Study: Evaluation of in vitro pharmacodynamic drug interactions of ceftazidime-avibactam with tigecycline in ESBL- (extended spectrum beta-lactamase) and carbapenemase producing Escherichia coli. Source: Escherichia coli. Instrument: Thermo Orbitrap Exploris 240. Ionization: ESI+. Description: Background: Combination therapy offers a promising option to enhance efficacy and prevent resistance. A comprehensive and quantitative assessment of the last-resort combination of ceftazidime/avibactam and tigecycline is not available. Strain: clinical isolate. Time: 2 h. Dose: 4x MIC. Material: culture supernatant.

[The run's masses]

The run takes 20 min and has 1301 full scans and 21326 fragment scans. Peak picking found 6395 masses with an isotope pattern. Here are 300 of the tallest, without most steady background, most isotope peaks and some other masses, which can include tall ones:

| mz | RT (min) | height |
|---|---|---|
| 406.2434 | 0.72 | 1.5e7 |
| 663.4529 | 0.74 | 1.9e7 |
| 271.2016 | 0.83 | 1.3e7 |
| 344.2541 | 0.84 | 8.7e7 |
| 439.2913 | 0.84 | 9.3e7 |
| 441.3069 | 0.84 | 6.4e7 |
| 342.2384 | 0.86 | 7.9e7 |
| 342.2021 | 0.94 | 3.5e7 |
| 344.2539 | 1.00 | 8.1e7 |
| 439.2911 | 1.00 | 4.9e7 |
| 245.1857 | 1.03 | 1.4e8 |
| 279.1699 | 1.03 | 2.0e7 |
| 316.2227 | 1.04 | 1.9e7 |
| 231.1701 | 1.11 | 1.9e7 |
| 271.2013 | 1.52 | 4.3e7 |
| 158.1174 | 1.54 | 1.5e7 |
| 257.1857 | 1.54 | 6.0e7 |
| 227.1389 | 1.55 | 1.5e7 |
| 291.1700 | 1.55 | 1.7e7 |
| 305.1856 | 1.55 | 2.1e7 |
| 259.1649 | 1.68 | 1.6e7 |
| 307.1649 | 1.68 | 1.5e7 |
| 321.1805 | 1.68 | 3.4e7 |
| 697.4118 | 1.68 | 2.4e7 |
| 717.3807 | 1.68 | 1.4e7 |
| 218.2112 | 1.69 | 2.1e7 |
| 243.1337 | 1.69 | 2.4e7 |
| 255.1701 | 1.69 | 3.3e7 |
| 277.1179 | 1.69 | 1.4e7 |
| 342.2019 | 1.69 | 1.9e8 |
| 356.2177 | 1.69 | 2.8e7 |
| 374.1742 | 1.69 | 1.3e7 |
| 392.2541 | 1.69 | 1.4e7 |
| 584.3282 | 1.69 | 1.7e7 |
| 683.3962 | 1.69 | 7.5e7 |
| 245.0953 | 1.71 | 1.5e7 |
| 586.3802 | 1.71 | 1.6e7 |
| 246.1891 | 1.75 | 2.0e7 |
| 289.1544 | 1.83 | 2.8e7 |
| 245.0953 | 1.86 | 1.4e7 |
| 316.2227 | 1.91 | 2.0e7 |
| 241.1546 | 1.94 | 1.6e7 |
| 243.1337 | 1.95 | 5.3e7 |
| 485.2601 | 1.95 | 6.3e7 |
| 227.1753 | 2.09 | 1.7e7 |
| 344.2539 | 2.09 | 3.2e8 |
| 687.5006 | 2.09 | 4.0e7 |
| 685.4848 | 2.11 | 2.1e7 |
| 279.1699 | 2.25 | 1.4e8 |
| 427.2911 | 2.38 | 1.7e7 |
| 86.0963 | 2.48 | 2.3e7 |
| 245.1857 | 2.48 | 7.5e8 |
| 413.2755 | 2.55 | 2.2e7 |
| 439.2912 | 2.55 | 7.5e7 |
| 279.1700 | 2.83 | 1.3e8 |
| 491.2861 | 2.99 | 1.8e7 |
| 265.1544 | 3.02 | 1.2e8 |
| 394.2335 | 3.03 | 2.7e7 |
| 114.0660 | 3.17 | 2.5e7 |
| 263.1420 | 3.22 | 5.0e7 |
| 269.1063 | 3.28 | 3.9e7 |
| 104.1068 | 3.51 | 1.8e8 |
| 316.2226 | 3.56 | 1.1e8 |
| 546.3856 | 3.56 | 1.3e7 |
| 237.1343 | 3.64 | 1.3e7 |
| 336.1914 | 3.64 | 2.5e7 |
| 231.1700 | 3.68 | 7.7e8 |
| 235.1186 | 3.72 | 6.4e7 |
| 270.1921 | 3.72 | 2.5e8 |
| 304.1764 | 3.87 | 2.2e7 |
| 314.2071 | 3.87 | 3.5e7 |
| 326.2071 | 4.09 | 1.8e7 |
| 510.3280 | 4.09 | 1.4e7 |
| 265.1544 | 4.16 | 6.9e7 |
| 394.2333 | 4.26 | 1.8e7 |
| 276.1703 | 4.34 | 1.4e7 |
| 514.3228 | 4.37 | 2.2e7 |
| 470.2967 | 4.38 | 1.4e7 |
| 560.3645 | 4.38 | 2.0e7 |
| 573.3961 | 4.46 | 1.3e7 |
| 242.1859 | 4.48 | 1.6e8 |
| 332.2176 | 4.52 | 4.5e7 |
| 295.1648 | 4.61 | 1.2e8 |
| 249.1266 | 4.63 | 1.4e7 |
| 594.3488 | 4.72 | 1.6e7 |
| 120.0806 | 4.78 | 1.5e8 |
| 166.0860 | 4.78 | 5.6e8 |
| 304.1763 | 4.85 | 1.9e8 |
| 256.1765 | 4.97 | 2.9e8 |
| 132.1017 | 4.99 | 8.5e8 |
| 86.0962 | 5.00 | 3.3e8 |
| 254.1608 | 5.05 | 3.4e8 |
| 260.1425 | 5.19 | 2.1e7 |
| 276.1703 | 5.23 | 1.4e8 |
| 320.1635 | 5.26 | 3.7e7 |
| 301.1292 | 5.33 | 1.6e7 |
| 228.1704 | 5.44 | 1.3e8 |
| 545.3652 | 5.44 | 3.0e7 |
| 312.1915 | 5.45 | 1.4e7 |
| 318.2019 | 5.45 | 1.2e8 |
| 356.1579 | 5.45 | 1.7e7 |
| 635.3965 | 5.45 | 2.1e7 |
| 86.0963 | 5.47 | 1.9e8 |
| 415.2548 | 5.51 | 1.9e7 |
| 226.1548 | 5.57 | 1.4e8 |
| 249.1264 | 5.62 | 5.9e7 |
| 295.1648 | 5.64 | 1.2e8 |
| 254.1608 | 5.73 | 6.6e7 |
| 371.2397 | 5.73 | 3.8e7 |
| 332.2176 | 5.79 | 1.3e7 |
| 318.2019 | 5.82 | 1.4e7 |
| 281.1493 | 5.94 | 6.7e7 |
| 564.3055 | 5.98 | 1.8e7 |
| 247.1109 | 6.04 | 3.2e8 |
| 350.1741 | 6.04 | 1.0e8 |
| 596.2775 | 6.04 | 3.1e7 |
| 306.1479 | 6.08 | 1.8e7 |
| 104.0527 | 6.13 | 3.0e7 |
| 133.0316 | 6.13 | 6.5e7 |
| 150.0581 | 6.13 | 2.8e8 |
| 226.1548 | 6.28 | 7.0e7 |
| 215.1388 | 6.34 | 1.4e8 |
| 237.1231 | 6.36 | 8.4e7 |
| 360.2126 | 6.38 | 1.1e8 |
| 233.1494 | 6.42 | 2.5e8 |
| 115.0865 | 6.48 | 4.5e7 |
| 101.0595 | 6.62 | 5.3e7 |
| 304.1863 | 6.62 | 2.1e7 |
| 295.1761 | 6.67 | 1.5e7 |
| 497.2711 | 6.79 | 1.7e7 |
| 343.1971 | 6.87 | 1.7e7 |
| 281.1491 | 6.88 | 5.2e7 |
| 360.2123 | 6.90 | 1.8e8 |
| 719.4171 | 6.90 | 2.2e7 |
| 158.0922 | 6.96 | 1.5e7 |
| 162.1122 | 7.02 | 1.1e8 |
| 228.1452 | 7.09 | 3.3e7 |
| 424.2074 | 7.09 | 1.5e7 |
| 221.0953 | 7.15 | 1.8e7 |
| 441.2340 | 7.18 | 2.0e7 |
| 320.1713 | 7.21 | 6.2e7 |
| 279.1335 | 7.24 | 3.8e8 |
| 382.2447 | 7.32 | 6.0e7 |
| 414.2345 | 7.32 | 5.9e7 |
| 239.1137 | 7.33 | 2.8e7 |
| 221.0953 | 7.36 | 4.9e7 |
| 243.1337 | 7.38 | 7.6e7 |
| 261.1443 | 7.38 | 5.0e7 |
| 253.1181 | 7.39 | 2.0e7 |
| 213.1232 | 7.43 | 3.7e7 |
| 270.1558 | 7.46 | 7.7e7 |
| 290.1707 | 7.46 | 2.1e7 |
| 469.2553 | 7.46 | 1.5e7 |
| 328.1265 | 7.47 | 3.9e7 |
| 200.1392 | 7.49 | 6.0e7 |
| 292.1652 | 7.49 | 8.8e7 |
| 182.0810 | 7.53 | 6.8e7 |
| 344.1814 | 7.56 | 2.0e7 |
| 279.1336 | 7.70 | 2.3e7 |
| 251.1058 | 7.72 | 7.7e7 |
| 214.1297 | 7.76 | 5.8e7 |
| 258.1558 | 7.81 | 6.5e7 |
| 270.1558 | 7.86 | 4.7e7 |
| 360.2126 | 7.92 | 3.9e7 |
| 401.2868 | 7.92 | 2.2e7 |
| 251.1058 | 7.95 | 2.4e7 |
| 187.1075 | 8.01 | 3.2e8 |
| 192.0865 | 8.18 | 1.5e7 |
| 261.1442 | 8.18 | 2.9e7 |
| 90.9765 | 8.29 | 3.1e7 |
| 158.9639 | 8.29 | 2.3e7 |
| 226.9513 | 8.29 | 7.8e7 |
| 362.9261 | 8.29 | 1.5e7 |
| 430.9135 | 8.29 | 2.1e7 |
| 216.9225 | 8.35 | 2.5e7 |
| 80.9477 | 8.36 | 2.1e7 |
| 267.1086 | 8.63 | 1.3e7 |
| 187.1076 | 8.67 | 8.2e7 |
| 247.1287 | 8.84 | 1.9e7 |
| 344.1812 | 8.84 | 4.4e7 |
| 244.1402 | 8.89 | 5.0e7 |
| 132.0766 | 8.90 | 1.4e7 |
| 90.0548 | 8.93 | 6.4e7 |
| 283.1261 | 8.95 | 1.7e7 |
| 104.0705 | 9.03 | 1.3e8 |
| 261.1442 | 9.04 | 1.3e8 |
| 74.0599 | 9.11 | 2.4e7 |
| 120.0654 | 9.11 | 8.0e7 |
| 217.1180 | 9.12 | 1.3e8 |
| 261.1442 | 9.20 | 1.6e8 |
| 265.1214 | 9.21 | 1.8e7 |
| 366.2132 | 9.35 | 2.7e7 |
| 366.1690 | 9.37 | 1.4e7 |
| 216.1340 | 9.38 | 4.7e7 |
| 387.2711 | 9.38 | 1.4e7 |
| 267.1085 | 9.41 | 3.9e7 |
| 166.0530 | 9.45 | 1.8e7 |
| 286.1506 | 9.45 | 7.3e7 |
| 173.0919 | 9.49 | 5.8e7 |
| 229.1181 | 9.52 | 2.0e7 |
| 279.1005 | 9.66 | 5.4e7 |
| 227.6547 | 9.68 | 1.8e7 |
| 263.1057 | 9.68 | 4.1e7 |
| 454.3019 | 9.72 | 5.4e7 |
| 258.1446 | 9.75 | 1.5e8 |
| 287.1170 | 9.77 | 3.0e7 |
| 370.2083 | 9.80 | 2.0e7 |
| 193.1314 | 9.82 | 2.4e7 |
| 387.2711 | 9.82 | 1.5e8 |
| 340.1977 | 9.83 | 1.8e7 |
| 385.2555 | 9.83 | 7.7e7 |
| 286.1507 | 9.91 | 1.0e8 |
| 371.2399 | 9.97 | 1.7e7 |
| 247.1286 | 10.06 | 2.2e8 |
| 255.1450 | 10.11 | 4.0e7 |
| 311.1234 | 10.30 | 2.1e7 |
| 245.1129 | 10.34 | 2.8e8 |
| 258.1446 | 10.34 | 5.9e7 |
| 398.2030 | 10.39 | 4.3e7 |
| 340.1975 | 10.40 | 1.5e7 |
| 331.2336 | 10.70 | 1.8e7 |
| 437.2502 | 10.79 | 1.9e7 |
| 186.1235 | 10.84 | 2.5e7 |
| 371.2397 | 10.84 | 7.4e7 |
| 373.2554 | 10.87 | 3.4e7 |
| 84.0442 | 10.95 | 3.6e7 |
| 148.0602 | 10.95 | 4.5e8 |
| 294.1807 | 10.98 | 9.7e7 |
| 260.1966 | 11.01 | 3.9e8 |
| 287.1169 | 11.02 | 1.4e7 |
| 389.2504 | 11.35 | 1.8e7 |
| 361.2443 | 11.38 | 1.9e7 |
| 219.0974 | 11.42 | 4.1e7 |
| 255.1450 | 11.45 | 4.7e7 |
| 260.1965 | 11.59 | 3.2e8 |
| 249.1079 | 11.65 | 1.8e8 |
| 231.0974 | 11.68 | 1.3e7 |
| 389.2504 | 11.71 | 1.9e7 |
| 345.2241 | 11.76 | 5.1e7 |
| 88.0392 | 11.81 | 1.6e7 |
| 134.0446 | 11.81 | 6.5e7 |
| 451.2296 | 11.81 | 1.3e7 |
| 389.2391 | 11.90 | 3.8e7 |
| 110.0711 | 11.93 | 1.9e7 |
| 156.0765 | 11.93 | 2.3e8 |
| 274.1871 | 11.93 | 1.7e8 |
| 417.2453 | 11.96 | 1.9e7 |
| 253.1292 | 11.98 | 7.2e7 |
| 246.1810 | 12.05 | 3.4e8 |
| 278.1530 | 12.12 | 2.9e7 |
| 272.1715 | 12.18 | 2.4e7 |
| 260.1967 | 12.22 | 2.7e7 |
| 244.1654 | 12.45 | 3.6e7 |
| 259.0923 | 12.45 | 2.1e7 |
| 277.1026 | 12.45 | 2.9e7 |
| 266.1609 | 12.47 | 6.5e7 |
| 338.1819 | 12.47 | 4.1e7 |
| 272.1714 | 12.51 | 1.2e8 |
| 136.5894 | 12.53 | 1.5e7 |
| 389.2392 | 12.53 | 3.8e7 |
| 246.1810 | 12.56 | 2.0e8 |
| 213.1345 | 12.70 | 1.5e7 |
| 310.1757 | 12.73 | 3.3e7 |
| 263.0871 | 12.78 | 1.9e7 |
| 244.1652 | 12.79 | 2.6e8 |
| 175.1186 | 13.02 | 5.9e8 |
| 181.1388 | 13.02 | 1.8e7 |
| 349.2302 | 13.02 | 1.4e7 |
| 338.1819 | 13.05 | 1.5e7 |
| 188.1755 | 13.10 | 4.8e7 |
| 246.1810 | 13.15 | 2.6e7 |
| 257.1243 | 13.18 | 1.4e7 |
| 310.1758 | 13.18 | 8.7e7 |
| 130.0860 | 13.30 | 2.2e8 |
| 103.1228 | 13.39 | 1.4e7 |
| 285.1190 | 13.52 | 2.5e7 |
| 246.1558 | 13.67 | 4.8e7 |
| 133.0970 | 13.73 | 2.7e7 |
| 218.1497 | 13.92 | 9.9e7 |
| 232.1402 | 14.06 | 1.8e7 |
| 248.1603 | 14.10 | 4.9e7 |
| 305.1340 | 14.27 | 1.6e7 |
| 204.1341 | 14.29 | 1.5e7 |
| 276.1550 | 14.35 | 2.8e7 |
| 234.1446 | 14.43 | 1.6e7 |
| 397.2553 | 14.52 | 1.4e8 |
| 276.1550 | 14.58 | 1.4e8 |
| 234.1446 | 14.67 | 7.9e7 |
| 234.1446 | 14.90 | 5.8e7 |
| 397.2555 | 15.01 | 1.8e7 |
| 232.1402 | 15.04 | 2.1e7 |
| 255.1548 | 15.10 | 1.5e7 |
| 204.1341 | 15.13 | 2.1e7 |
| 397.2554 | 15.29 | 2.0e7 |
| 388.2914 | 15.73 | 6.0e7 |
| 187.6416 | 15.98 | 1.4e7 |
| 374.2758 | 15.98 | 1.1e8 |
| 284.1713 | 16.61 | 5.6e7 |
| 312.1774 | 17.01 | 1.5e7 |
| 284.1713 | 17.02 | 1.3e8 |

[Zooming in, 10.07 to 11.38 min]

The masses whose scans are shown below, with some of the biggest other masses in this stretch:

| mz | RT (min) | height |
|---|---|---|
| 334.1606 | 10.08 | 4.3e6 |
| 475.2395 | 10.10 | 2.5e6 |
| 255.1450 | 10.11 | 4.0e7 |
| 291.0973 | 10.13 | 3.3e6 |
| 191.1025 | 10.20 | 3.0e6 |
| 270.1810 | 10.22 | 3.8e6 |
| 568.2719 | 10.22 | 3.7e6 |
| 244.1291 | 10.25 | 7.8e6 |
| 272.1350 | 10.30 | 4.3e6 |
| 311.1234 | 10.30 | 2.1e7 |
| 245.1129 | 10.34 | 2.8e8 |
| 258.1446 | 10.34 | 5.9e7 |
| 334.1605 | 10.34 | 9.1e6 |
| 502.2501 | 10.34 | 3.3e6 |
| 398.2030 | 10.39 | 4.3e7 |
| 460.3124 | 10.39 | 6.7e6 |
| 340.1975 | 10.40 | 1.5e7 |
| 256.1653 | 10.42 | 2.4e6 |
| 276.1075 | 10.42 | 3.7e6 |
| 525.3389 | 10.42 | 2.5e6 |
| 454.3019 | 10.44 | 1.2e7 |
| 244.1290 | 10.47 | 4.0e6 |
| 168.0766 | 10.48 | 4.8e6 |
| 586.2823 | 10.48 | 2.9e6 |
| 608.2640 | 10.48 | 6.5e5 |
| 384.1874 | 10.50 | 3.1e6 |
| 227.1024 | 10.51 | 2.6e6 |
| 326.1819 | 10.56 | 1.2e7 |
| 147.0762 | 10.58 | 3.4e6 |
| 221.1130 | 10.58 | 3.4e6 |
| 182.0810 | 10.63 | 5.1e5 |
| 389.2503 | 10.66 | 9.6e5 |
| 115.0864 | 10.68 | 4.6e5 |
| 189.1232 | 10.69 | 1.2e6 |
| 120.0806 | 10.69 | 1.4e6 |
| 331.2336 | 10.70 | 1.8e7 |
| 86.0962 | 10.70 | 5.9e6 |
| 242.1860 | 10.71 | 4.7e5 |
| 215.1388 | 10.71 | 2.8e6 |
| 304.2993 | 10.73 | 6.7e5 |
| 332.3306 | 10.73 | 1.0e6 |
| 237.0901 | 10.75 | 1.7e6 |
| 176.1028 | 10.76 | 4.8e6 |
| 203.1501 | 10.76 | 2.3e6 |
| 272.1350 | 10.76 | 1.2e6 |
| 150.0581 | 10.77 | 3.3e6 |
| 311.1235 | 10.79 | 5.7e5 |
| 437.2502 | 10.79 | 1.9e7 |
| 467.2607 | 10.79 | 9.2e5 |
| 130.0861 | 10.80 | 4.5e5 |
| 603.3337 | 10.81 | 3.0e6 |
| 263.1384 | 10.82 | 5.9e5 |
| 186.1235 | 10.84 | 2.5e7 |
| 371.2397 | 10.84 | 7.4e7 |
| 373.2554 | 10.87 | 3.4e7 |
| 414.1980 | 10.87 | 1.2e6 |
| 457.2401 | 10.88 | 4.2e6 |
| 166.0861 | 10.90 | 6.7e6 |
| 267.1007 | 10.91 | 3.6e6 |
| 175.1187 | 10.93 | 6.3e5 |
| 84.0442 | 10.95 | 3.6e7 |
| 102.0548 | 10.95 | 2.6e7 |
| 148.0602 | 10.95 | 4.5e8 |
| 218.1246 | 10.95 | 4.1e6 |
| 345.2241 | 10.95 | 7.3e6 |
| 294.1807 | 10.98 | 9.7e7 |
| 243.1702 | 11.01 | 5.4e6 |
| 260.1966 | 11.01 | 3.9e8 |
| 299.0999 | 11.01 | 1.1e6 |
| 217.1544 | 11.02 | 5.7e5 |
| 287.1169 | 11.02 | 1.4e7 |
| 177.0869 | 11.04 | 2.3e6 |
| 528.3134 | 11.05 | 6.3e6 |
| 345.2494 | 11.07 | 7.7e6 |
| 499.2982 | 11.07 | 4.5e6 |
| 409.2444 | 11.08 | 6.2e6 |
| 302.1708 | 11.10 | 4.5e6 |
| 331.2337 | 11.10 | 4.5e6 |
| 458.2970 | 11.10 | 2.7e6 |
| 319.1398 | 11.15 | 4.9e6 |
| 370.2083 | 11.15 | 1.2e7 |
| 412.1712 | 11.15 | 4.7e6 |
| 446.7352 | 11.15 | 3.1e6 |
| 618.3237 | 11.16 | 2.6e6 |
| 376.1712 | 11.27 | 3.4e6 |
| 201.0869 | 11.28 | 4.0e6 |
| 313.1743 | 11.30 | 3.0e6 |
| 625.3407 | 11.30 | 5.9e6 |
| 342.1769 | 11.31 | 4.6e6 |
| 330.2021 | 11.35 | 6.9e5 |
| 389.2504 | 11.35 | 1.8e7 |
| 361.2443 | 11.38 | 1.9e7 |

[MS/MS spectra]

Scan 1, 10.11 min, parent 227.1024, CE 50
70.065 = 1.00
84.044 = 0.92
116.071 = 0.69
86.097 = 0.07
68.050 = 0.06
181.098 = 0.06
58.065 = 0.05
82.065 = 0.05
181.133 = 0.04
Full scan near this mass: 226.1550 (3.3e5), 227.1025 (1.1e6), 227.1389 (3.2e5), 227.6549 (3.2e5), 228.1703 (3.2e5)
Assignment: Neutral formula C10H14N2O4 ([M+H]+); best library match PyroGlu-Pro, SMILES O=C1CCC(C(=O)N2CCCC2C(=O)O)N1. Belongs to Organic acids and derivatives / Carboxylic acids and derivatives.
Annotated peaks: 70.065: C4H8N+ pyrrolinium (proline/pyrrolidine immonium); 84.044: C4H6NO+ (*C1CCC(=O)N1); 116.071: C5H10NO2+; 181.098: C9H13N2O2+ loss of CH2O2

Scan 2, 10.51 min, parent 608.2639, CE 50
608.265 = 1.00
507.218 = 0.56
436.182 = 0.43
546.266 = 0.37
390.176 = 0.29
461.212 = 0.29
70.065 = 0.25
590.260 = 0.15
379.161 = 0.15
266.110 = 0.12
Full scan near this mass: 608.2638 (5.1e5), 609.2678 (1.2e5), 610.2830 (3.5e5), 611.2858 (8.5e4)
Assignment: Likely formula C24H39N7O10 ([M+Na]+, ion C24H39N7NaO10+). Estimated probability 0.77.
Annotated peaks: 70.065: C4H8N+; 266.110: C7H16N5O6+; 436.182: C19H26N5O7+; 507.218: C20H32N6NaO8+; 608.265: C24H39N7NaO10+ (precursor)

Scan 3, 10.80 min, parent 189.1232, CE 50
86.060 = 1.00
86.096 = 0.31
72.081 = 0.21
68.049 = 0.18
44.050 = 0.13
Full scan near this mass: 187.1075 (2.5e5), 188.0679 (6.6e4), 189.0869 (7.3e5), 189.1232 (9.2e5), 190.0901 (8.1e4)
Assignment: Composition C8H17N2O3+; not identified further. Estimated probability 1.00. Class: Carboxylic acids and derivatives. Possibly formed in the source.
Annotated peaks: 44.050: C2H6N+; 68.049: C4H6N+; 72.081: C4H10N+; 86.060: C4H8NO+; 86.096: C5H12N+

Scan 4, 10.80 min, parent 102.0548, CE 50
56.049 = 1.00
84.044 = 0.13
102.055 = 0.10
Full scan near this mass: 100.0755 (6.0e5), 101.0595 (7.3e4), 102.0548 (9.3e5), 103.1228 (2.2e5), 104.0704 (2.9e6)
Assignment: Composition C4H8NO2+; not identified further. Estimated probability 1.00. Class: Carboxylic acids and derivatives. Possibly formed in the source.
Annotated peaks: 56.049: C3H6N+ loss of CH2O2; 84.044: C4H6NO+ loss of H2O; 102.055: C4H8NO2+ (precursor)

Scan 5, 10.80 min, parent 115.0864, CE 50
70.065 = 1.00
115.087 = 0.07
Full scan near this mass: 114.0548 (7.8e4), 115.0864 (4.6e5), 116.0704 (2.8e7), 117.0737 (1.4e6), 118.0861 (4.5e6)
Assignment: Composition C5H11N2O+; not identified further. Estimated probability 1.00. Class: Carboxylic acids and derivatives. Possibly formed in the source.
Annotated peaks: 70.065: C4H8N+ loss of CH3NO; 115.087: C5H11N2O+ (precursor)

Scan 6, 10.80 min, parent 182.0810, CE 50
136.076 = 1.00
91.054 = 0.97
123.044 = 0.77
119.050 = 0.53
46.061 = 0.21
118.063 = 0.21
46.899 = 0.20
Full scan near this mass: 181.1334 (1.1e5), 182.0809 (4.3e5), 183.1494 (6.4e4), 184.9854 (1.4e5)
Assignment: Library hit: Tyrosine; C9H11NO3; [M+H]+; NC(Cc1ccc(O)cc1)C(=O)O. Alternative with the same formula: 3-Hydroxyphenylalanine (NC(Cc1cccc(O)c1)C(=O)O). Class: Organic acids and derivatives > Carboxylic acids and derivatives.
Annotated peaks: 91.054: C7H7+ loss of C2H5NO3; 119.050: C8H7O+ loss of CH5NO2; 123.044: C7H7O2+ loss of C2H5NO; 136.076: C8H10NO+ loss of CH2O2

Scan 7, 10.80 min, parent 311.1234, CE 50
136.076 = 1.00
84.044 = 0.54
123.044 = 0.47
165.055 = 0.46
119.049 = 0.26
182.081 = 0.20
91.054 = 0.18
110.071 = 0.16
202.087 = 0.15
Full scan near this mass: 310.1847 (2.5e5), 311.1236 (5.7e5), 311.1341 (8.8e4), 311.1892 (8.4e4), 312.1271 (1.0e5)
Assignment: [M+H]+ of Glutamyltyrosine (C14H18N2O6); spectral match. NC(CCC(=O)NC(Cc1ccc(O)cc1)C(=O)O)C(=O)O Could also be alpha-Glutamyl-Tyrosine (NC(CCC(=O)O)C(O)=NC(Cc1ccc(O)cc1)C(=O)O). Class: Carboxylic acids and derivatives.
Annotated peaks: 84.044: C4H6NO+; 91.054: C7H7+; 119.049: C8H7O+; 123.044: C7H7O2+; 136.076: C8H10NO+; 165.055: C9H9O3+; 182.081: C9H12NO3+; 202.087: C12H12NO2+

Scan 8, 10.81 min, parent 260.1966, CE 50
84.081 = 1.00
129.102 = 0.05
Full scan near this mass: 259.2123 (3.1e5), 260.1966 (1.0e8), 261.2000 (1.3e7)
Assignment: H-Lys-Leu-OH, C12H25N3O3, [M+H]+, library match (level 2). SMILES CC(C)CC(NC(=O)C(N)CCCCN)C(=O)O A positional isomer or stereoisomer could give the same spectrum. Compound class: Organic acids and derivatives / Carboxylic acids and derivatives.
Annotated peaks: 84.081: C5H10N+; 129.102: C6H13N2O+

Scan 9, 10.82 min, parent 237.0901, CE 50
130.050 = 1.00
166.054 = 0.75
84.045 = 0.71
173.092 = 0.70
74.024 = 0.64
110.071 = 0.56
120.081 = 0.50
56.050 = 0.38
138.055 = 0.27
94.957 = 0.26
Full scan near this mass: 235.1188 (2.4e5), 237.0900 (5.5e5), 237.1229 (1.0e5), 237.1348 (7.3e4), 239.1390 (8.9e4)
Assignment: Likely formula C8H16N2O4S ([M+H]+, ion C8H17N2O4S+). Estimated probability 0.97. Class: Carboxylic acids and derivatives.
Annotated peaks: 56.050: C3H6N+; 74.024: C2H4NO2+; 84.045: C4H6NO+; 120.081: C8H10N+; 130.050: C5H8NO3+; 138.055: C7H8NO2+; 166.054: C5H12NO3S+ loss of C3H5NO; 173.092: C7H13N2O3+ loss of CH4OS
Chance of each structure for C8H16N2O4S [M+H]+: 2-(2-aminopropanoylamino)-4-methylsulfinylbutanoic acid, CC(N)C(=O)NC(CCS(C)=O)C(=O)O: 0.28; none of these: 0.72

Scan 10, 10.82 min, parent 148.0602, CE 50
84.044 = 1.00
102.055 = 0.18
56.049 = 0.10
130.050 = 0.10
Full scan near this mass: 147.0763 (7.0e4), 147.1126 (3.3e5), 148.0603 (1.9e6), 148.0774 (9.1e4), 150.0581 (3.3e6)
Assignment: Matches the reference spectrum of glutamic acid. Formula C5H9NO4, ion [M+H]+, structure NC(CCC(=O)O)C(=O)O. (Organic acids and derivatives / Carboxylic acids and derivatives).
Annotated peaks: 56.049: C3H6N+ loss of C2H4O4; 84.044: C4H6NO+ loss of CH2O2 + H2O; 102.055: C4H8NO2+ loss of CH2O2; 130.050: C5H8NO3+ loss of H2O

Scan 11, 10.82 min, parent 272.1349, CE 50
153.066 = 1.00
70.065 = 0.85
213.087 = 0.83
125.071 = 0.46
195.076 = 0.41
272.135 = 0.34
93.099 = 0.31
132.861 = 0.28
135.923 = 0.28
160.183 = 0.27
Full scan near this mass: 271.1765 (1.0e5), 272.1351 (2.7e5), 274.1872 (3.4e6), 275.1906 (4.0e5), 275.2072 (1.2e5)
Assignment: Likely formula C10H17N5O4 ([M+H]+, ion C10H18N5O4+). Estimated probability 0.94. Class: Carboxylic acids and derivatives.
Annotated peaks: 70.065: C4H8N+; 125.071: C6H9N2O+; 153.066: C7H9N2O2+; 195.076: C9H11N2O3+ loss of CH7N3O; 213.087: C9H13N2O4+ loss of CH5N3; 272.135: C10H18N5O4+ (precursor)
Chance of each structure for C10H17N5O4 [M+H]+: cyclo(L-arginyl-aspartyl), N=C(N)NCCCC1NC(=O)C(CC(=O)O)NC1=O: 0.25; none of these: 0.75

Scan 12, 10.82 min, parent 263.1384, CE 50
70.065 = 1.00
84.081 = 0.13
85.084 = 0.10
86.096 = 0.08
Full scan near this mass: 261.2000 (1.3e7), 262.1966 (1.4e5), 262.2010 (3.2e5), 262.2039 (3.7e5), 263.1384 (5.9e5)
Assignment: Likely formula C14H18N2O3 ([M+H]+, ion C14H19N2O3+). Estimated probability 0.97.
Annotated peaks: 70.065: C4H8N+; 84.081: C5H10N+; 86.096: C5H12N+
Chance of each structure for C14H18N2O3 [M+H]+: Prolylyphenylalanine, O=C(O)C(Cc1ccccc1)NC(=O)C1CCCN1: 0.16; none of these: 0.84

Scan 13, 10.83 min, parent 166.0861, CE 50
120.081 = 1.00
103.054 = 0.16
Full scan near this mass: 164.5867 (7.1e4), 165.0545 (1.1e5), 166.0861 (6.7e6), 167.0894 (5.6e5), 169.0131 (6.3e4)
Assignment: [M+H]+, C9H11NO2, NC(Cc1ccccc1)C(=O)O, Phenylalanine [level 2]. (Organic acids and derivatives / Carboxylic acids and derivatives).
Annotated peaks: 103.054: C8H7+ loss of CH5NO2; 120.081: C8H10N+ loss of CH2O2

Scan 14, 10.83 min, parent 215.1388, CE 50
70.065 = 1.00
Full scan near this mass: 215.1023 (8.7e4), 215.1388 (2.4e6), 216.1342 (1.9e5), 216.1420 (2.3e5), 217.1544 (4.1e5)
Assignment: Composition C10H19N2O3+; not identified further. Estimated probability 1.00. Class: Carboxylic acids and derivatives. Possibly formed in the source.
Annotated peaks: 70.065: C4H8N+

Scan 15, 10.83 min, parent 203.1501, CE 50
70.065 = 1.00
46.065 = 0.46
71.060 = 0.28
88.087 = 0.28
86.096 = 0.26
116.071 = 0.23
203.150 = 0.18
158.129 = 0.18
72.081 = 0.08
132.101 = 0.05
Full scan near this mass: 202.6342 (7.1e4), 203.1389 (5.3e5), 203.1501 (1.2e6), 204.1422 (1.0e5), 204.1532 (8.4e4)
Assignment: Likely formula C8H18N4O2 ([M+H]+, ion C8H19N4O2+). Estimated probability 0.99. Class: Carboxylic acids and derivatives.
Annotated peaks: 46.065: C2H8N+; 70.065: C4H8N+; 71.060: C3H7N2+; 72.081: C4H10N+; 86.096: C5H12N+; 88.087: C3H10N3+; 116.071: C5H10NO2+ loss of C3H9N3; 132.101: C6H14NO2+ loss of C2H5N3; 158.129: C7H16N3O+ loss of CH3NO; 203.150: C8H19N4O2+ (precursor)

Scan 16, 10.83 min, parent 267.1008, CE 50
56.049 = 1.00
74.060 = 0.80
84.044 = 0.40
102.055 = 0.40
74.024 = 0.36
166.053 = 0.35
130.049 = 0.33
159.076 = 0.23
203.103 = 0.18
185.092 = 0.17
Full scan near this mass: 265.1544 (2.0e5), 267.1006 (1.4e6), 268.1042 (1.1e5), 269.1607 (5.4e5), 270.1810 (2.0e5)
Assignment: Likely formula C9H18N2O5S ([M+H]+, ion C9H19N2O5S+). Estimated probability 1.00. Class: Carboxylic acids and derivatives.
Annotated peaks: 56.049: C3H6N+; 74.024: C2H4NO2+; 74.060: C3H8NO+; 84.044: C4H6NO+; 102.055: C4H8NO2+; 130.049: C5H8NO3+; 159.076: C6H11N2O3+; 166.053: C5H12NO3S+; 185.092: C8H13N2O3+; 203.103: C8H15N2O4+ loss of CH4OS
Chance of each structure for C9H18N2O5S [M+H]+: CC(O)C(N)C(=O)NC(CCS(C)=O)C(=O)O: 0.31; none of these: 0.69

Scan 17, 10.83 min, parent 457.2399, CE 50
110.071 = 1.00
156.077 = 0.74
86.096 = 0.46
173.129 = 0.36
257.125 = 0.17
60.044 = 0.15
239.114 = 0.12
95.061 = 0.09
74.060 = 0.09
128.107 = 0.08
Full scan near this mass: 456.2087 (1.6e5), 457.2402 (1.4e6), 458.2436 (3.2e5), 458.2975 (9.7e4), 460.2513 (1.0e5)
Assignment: Likely formula C19H32N6O7 ([M+H]+, ion C19H33N6O7+). Estimated probability 0.99. Class: Polypeptides.
Annotated peaks: 60.044: C2H6NO+; 74.060: C3H8NO+; 86.096: C5H12N+; 95.061: C5H7N2+; 110.071: C5H8N3+; 128.107: C7H14NO+; 156.077: C6H10N3O2+; 173.129: C8H17N2O2+; 239.114: C10H15N4O3+; 257.125: C10H17N4O4+
Chance of each structure for C19H32N6O7 [M+H]+: CC(C)CC(NC(=O)C(N)CO)C(=O)NC(C(=O)NC(Cc1cnc[nH]1)C(=O)O)C(C)O (in silico): 0.07; CCC(C)C(NC(=O)C(N)CO)C(=O)NC(C(=O)NC(Cc1cnc[nH]1)C(=O)O)C(C)O (in silico): 0.06; none of these: 0.87

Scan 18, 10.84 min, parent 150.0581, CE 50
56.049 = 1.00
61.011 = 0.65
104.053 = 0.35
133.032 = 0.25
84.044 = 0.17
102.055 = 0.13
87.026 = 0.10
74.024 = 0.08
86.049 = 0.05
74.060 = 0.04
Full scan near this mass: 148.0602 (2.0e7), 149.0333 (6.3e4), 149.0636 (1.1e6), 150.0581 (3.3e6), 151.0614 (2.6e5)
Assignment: Methionine, C5H11NO2S, [M+H]+, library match (level 2). SMILES CSCCC(N)C(=O)O. Compound class: Carboxylic acids and derivatives.
Annotated peaks: 56.049: C3H6N+ loss of C2H6O2S; 61.011: C2H5S+ loss of C3H7NO2; 74.024: C2H4NO2+ loss of C3H8S; 74.060: C3H8NO+ loss of C2H4OS; 84.044: C4H6NO+; 87.026: C4H7S+ loss of CH5NO2; 102.055: C4H8NO2+ loss of CH4S; 104.053: C4H10NS+ loss of CH2O2; 133.032: C5H9O2S+ loss of NH3

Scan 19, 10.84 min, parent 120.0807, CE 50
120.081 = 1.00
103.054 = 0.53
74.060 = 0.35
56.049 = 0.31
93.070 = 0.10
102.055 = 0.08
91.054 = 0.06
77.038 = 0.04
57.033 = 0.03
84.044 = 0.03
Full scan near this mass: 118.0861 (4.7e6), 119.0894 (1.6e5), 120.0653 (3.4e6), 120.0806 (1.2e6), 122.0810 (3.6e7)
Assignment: Composition C8H10N+; not identified further. Possibly formed in the source. Estimated probability 1.00.
Annotated peaks: 56.049: C3H6N+ loss of C5H4; 77.038: C6H5+ loss of C2H5N; 91.054: C7H7+ loss of CH3N; 93.070: C7H9+ loss of HCN; 103.054: C8H7+ loss of NH3; 120.081: C8H10N+ (precursor)

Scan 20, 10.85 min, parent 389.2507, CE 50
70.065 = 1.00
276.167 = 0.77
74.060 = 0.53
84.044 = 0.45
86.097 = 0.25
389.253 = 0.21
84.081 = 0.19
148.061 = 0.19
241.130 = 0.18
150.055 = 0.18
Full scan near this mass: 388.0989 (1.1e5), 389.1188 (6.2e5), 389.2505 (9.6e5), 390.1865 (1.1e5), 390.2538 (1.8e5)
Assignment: Likely formula C16H32N6O5 ([M+H]+, ion C16H33N6O5+). Estimated probability 0.95. Class: Polypeptides.
Annotated peaks: 70.065: C4H8N+; 74.060: C3H8NO+; 84.044: C4H6NO+; 84.081: C5H10N+; 86.097: C5H12N+; 150.055: C8H8NO2+; 241.130: C10H17N4O3+; 276.167: C10H22N5O4+; 389.253: C16H33N6O5+ (precursor)

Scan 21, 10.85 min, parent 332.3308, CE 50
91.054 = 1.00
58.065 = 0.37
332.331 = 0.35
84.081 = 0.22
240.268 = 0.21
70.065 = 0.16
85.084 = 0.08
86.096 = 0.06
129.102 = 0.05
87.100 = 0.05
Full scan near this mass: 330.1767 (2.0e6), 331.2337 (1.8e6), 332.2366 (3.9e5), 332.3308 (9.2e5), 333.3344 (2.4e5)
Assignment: Composition C23H42N+; not identified further. Estimated probability 1.00. Class: Benzene and substituted derivatives.
Annotated peaks: 58.065: C3H8N+; 70.065: C4H8N+; 84.081: C5H10N+; 86.096: C5H12N+; 91.054: C7H7+; 240.268: C16H34N+ loss of C7H8; 332.331: C23H42N+ (precursor)

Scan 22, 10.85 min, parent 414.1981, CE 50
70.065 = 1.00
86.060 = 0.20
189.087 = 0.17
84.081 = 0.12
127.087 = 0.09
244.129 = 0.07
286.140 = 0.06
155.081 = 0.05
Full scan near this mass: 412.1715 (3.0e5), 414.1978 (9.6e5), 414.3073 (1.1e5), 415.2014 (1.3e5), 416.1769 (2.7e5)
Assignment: Likely formula C17H27N5O7 ([M+H]+, ion C17H28N5O7+). Estimated probability 0.97. Class: Polypeptides.
Annotated peaks: 70.065: C4H8N+; 84.081: C5H10N+; 86.060: C4H8NO+; 127.087: C6H11N2O+; 155.081: C7H11N2O2+; 189.087: C7H13N2O4+; 244.129: C10H18N3O4+; 286.140: C12H20N3O5+

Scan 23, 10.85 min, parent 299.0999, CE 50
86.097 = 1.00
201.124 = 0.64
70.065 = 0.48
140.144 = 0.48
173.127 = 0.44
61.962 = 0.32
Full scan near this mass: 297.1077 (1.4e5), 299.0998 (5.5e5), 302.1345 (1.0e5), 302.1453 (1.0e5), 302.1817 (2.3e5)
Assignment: Likely formula C9H19N2O7P ([M+H]+, ion C9H20N2O7P+). Estimated probability 0.92. Class: Carboxylic acids and derivatives.
Annotated peaks: 70.065: C4H8N+; 86.097: C5H12N+; 140.144: C9H18N+; 173.127: C8H17N2O2+; 201.124: C9H17N2O3+ loss of H3PO4
Chance of each structure for C9H19N2O7P [M+H]+: CCC(C)C(NC(=O)C(N)COP(=O)(O)O)C(=O)O (in silico): 0.08; CC(C)CC(NC(=O)C(N)COP(=O)(O)O)C(=O)O (in silico): 0.04; none of these: 0.88

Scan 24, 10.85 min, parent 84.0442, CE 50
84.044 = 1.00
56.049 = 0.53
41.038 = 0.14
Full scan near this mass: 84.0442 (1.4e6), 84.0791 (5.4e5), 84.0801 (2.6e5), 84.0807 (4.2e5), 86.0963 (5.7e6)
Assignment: Comes out with scan 10, which has this ion among its fragments, so it may be a piece formed before the scan. Going by this scan only: Composition C4H6NO+; not identified further. Estimated probability 1.00.
Annotated peaks: 41.038: C3H5+ loss of HNCO; 56.049: C3H6N+ loss of CO; 84.044: C4H6NO+ (precursor)

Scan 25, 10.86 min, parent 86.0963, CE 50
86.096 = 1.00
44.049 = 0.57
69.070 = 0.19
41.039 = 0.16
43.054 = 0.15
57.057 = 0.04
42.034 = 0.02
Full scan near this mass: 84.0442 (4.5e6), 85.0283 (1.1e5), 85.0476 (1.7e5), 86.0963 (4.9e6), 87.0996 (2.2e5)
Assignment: Composition C5H12N+; not identified further. Possibly formed in the source. Estimated probability 1.00.
Annotated peaks: 41.039: C3H5+ loss of C2H7N; 42.034: C2H4N+ loss of C3H8; 43.054: C3H7+ loss of C2H5N; 44.049: C2H6N+ loss of C3H6; 69.070: C5H9+ loss of NH3; 86.096: C5H12N+ (precursor)

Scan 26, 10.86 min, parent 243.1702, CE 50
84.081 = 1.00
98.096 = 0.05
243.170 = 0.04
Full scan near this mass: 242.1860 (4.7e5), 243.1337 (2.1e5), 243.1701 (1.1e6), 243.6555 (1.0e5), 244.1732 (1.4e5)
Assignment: Appears at about the same time as scan 8, and together they fit one molecule, C12H25N3O3, as [M+H]+ there and [M+H-NH3]+ here. That would make the ion C12H23N2O3+.
Annotated peaks: 84.081: C5H10N+; 98.096: C6H12N+; 243.170: C12H23N2O3+ (precursor)

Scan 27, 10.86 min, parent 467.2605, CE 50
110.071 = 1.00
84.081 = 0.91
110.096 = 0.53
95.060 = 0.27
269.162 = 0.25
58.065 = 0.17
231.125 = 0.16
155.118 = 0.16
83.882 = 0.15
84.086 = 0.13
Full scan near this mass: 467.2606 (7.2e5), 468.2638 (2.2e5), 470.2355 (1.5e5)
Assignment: Formula only (level 4): C21H34N6O6, [M+H]+.
Annotated peaks: 58.065: C3H8N+; 84.081: C5H10N+; 95.060: C5H7N2+; 110.071: C5H8N3+; 110.096: C7H12N+; 155.118: C8H15N2O+; 231.125: C12H15N4O+; 269.162: C14H23NO4+•

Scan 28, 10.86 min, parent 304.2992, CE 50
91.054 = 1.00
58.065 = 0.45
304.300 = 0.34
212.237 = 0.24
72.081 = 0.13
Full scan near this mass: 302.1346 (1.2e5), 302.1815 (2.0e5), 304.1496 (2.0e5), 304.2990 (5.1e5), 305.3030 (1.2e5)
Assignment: Benzododecinium, CCCCCCCCCCCC[N+](C)(C)Cc1ccccc1 or a close isomer (C21H38N, [M]+). Estimated probability 0.97. Class: Benzene and substituted derivatives.
Annotated peaks: 58.065: C3H8N+; 72.081: C4H10N+; 91.054: C7H7+; 212.237: C14H30N+ loss of C7H8; 304.300: C21H38N+ (precursor)

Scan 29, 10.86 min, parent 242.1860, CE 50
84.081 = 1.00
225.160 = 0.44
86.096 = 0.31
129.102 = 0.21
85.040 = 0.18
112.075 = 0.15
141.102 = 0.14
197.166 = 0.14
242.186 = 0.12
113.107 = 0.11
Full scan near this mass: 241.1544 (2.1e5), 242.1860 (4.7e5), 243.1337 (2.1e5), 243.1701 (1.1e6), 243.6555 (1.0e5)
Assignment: Likely formula C12H23N3O2 ([M+H]+, ion C12H24N3O2+). Estimated probability 0.75.
Annotated peaks: 84.081: C5H10N+; 85.040: C3H5N2O+; 86.096: C5H12N+; 112.075: C6H10NO+; 113.107: C6H13N2+; 129.102: C6H13N2O+; 141.102: C7H13N2O+; 225.160: C12H21N2O2+ loss of NH3; 242.186: C12H24N3O2+ (precursor)
Chance of each structure for C12H23N3O2 [M+H]+: 3-(4-aminobutyl)-6-(2-methylpropyl)piperazine-2,5-dione, CC(C)CC1NC(=O)C(CCCCN)NC1=O: 0.24; 3-(4-aminobutyl)-6-[(2S)-butan-2-yl]piperazine-2,5-dione, CCC(C)C1NC(=O)C(CCCCN)NC1=O (in silico): 0.04; none of these: 0.72

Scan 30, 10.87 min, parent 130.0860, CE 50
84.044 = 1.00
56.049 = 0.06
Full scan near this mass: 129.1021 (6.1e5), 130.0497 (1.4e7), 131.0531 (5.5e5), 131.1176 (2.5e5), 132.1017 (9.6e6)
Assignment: Composition C6H12NO2+; not identified further. Estimated probability 1.00. Class: Carboxylic acids and derivatives. Possibly formed in the source.
Annotated peaks: 56.049: C3H6N+ loss of C3H6O2; 84.044: C4H6NO+ loss of C2H6O

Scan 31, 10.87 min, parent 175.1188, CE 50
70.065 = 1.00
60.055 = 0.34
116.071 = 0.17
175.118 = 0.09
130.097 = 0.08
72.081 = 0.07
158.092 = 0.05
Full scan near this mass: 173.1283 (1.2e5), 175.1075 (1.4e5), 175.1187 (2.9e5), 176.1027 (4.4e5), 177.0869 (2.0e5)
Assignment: Level 2: Arginine | C6H14N4O2 | [M+H]+ | C(N)(CCCNC(=N)N)C(=O)O. Class: Carboxylic acids and derivatives.
Annotated peaks: 70.065: C4H8N+; 72.081: C4H10N+; 116.071: C5H10NO2+ (*CCCC(N)C(=O)O); 130.097: C5H12N3O+ loss of CH3NO; 158.092: C6H12N3O2+ loss of NH3; 175.118: C6H15N4O2+ (precursor)

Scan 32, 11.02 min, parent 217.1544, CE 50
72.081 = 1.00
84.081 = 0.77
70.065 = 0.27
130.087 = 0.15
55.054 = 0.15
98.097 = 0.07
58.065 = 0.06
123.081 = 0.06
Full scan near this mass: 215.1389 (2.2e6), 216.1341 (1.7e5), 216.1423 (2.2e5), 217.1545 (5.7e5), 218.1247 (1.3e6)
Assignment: Composition C10H21N2O3+; not identified further. Estimated probability 1.00.
Annotated peaks: 55.054: C4H7+; 58.065: C3H8N+; 70.065: C4H8N+; 72.081: C4H10N+; 84.081: C5H10N+; 98.097: C6H12N+; 123.081: C8H11O+; 130.087: C6H12NO2+ loss of C4H9NO

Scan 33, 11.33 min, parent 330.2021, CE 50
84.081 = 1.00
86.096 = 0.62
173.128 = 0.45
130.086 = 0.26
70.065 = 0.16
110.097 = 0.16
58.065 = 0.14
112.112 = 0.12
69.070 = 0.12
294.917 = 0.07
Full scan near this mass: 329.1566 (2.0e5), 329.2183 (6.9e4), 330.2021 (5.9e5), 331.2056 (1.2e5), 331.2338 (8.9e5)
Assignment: Composition C15H28N3O5+; not identified further. Estimated probability 0.98.
Annotated peaks: 58.065: C3H8N+; 69.070: C5H9+; 70.065: C4H8N+; 84.081: C5H10N+; 86.096: C5H12N+; 110.097: C7H12N+; 112.112: C7H14N+; 130.086: C6H12NO2+; 173.128: C8H17N2O2+

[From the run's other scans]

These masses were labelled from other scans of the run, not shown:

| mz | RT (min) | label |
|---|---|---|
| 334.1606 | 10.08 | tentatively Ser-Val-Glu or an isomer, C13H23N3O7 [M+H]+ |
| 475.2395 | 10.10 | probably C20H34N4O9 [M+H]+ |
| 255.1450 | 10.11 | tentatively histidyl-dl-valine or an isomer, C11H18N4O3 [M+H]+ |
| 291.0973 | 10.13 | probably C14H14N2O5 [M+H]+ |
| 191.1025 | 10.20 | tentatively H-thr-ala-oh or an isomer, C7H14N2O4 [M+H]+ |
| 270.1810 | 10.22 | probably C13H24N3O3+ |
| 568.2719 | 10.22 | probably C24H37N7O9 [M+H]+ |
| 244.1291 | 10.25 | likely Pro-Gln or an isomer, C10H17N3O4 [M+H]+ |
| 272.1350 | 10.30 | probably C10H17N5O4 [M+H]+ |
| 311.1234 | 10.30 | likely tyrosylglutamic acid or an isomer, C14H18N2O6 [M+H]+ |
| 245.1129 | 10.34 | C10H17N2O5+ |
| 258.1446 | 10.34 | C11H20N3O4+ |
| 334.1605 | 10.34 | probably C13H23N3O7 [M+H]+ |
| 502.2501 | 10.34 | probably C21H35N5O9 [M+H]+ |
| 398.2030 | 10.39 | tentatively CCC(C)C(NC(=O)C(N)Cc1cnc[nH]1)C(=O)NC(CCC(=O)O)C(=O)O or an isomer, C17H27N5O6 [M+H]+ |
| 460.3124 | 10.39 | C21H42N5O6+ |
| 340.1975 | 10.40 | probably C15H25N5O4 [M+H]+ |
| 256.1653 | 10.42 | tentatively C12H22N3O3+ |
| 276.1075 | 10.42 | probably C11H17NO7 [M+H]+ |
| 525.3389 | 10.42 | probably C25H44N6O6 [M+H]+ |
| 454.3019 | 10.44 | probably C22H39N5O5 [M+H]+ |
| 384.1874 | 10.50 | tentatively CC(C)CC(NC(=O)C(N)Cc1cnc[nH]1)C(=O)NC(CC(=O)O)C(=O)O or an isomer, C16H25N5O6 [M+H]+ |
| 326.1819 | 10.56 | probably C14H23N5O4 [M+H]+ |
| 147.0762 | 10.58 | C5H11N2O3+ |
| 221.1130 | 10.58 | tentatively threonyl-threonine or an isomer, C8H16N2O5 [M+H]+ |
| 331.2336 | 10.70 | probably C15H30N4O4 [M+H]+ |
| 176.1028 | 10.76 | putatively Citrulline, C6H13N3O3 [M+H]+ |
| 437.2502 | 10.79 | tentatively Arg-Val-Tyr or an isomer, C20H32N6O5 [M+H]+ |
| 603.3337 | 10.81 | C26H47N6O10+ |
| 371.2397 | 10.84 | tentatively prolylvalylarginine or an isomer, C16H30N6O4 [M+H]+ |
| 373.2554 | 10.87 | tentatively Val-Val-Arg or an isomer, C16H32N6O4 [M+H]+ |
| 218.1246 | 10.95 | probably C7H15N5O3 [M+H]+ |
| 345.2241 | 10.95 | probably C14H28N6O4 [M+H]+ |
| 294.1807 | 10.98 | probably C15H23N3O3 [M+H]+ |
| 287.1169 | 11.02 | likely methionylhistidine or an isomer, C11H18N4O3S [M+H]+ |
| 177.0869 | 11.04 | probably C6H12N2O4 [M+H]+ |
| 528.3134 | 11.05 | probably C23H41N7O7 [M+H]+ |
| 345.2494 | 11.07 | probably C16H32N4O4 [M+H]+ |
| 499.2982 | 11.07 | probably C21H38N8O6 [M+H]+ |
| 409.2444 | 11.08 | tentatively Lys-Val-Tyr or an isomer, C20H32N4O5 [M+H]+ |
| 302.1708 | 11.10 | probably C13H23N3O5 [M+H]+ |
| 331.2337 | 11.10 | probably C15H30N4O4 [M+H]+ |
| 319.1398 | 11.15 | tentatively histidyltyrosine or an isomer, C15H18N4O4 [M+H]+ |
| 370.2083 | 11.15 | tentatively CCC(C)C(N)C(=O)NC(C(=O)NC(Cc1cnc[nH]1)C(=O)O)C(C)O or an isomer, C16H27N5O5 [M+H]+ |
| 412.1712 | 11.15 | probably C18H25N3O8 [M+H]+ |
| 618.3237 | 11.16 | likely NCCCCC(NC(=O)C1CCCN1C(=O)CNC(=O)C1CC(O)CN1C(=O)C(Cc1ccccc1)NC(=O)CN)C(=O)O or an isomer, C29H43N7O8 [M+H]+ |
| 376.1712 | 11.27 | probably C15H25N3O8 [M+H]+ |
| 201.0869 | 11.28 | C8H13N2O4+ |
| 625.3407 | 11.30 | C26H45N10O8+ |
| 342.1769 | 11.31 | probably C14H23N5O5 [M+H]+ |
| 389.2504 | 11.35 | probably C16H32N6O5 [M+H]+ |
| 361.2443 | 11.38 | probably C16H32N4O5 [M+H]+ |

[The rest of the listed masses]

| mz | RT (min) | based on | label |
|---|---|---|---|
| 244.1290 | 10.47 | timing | probably [M+NH4]+ of the molecule that gives 227.1024 (putatively PyroGlu-Pro) |
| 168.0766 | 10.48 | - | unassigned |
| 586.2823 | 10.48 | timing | probably [M+H]+ of the molecule that gives 608.2640 (C24H39N7O10) |
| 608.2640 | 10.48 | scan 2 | probably C24H39N7O10 [M+Na]+ |
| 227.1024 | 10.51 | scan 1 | putatively PyroGlu-Pro, C10H14N2O4 [M+H]+ |
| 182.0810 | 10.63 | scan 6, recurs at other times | putatively Tyrosine or an isomer, C9H11NO3 [M+H]+ (perhaps background, or a peak's tail) |
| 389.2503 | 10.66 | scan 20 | probably C16H32N6O5 [M+H]+ |
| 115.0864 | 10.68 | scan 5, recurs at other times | C5H11N2O+ (perhaps background, or a peak's tail) |
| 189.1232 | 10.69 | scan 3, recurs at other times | C8H17N2O3+ (perhaps background, or a peak's tail) |
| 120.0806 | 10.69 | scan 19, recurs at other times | C8H10N+ (perhaps background, or a peak's tail) |
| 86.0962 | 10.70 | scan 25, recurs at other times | C5H12N+ (perhaps background, or a peak's tail) |
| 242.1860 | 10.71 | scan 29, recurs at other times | probably C12H23N3O2 [M+H]+ (perhaps background, or a peak's tail) |
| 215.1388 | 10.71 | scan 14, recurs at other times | C10H19N2O3+ (perhaps background, or a peak's tail) |
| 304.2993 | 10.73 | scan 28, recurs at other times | Benzododecinium or an isomer, C21H38N [M]+, usually a lab contaminant (perhaps background, or a peak's tail) |
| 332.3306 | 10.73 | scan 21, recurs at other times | C23H42N+ (perhaps background, or a peak's tail) |
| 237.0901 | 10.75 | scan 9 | probably C8H16N2O4S [M+H]+ |
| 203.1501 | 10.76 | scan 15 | probably C8H18N4O2 [M+H]+ |
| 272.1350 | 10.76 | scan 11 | probably C10H17N5O4 [M+H]+ |
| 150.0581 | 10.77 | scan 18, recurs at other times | putatively Methionine, C5H11NO2S [M+H]+ (perhaps background, or a peak's tail) |
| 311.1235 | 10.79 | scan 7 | putatively Glutamyltyrosine or an isomer, C14H18N2O6 [M+H]+ |
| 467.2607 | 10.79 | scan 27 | probably C21H34N6O6 [M+H]+ |
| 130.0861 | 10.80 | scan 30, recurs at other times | C6H12NO2+ (perhaps background, or a peak's tail) |
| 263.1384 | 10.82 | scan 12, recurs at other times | probably C14H18N2O3 [M+H]+ (perhaps background, or a peak's tail) |
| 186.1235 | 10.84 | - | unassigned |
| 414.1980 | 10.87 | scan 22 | probably C17H27N5O7 [M+H]+ |
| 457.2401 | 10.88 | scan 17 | probably C19H32N6O7 [M+H]+ |
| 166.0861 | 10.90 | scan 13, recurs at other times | putatively Phenylalanine, C9H11NO2 [M+H]+ (perhaps background, or a peak's tail) |
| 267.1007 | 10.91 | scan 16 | probably C9H18N2O5S [M+H]+ |
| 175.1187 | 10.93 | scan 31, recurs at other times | putatively Arginine, C6H14N4O2 [M+H]+ (perhaps background, or a peak's tail) |
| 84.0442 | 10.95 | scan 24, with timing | C4H6NO+, probably an in-source fragment of the molecule that gives 148.0602 (putatively glutamic acid) |
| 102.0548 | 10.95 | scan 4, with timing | C4H8NO2+, probably an in-source fragment of the molecule that gives 148.0602 (putatively glutamic acid) |
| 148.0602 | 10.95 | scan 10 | putatively glutamic acid, C5H9NO4 [M+H]+ |
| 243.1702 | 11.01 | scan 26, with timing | probably [M+H-NH3]+ of the molecule that gives 260.1966 (putatively H-Lys-Leu-OH or an isomer) |
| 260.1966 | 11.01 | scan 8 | putatively H-Lys-Leu-OH or an isomer, C12H25N3O3 [M+H]+ |
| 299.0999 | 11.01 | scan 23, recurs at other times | probably C9H19N2O7P [M+H]+ (perhaps background, or a peak's tail) |
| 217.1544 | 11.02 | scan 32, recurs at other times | C10H21N2O3+ (perhaps background, or a peak's tail) |
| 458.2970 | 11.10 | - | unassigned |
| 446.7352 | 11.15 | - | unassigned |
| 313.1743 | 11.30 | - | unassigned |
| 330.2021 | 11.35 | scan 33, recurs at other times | C15H28N3O5+ (perhaps background, or a peak's tail) |

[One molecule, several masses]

- At 10.48 min, 2 masses probably come from one molecule, C24H39N7O10: 608.2640 [M+Na]+ and 586.2823 [M+H]+.
- At 10.51 min, 2 masses probably come from one molecule, putatively PyroGlu-Pro (C10H14N2O4): 227.1024 [M+H]+ and 244.1290 [M+NH4]+.
- At 10.95 min, 3 masses probably come from one molecule, putatively glutamic acid (C5H9NO4): 148.0602 [M+H]+, 84.0442 fragment and 102.0548 fragment.
- At 11.01 min, 2 masses probably come from one molecule, putatively H-Lys-Leu-OH or an isomer (C12H25N3O3): 260.1966 [M+H]+ and 243.1702 [M+H-NH3]+.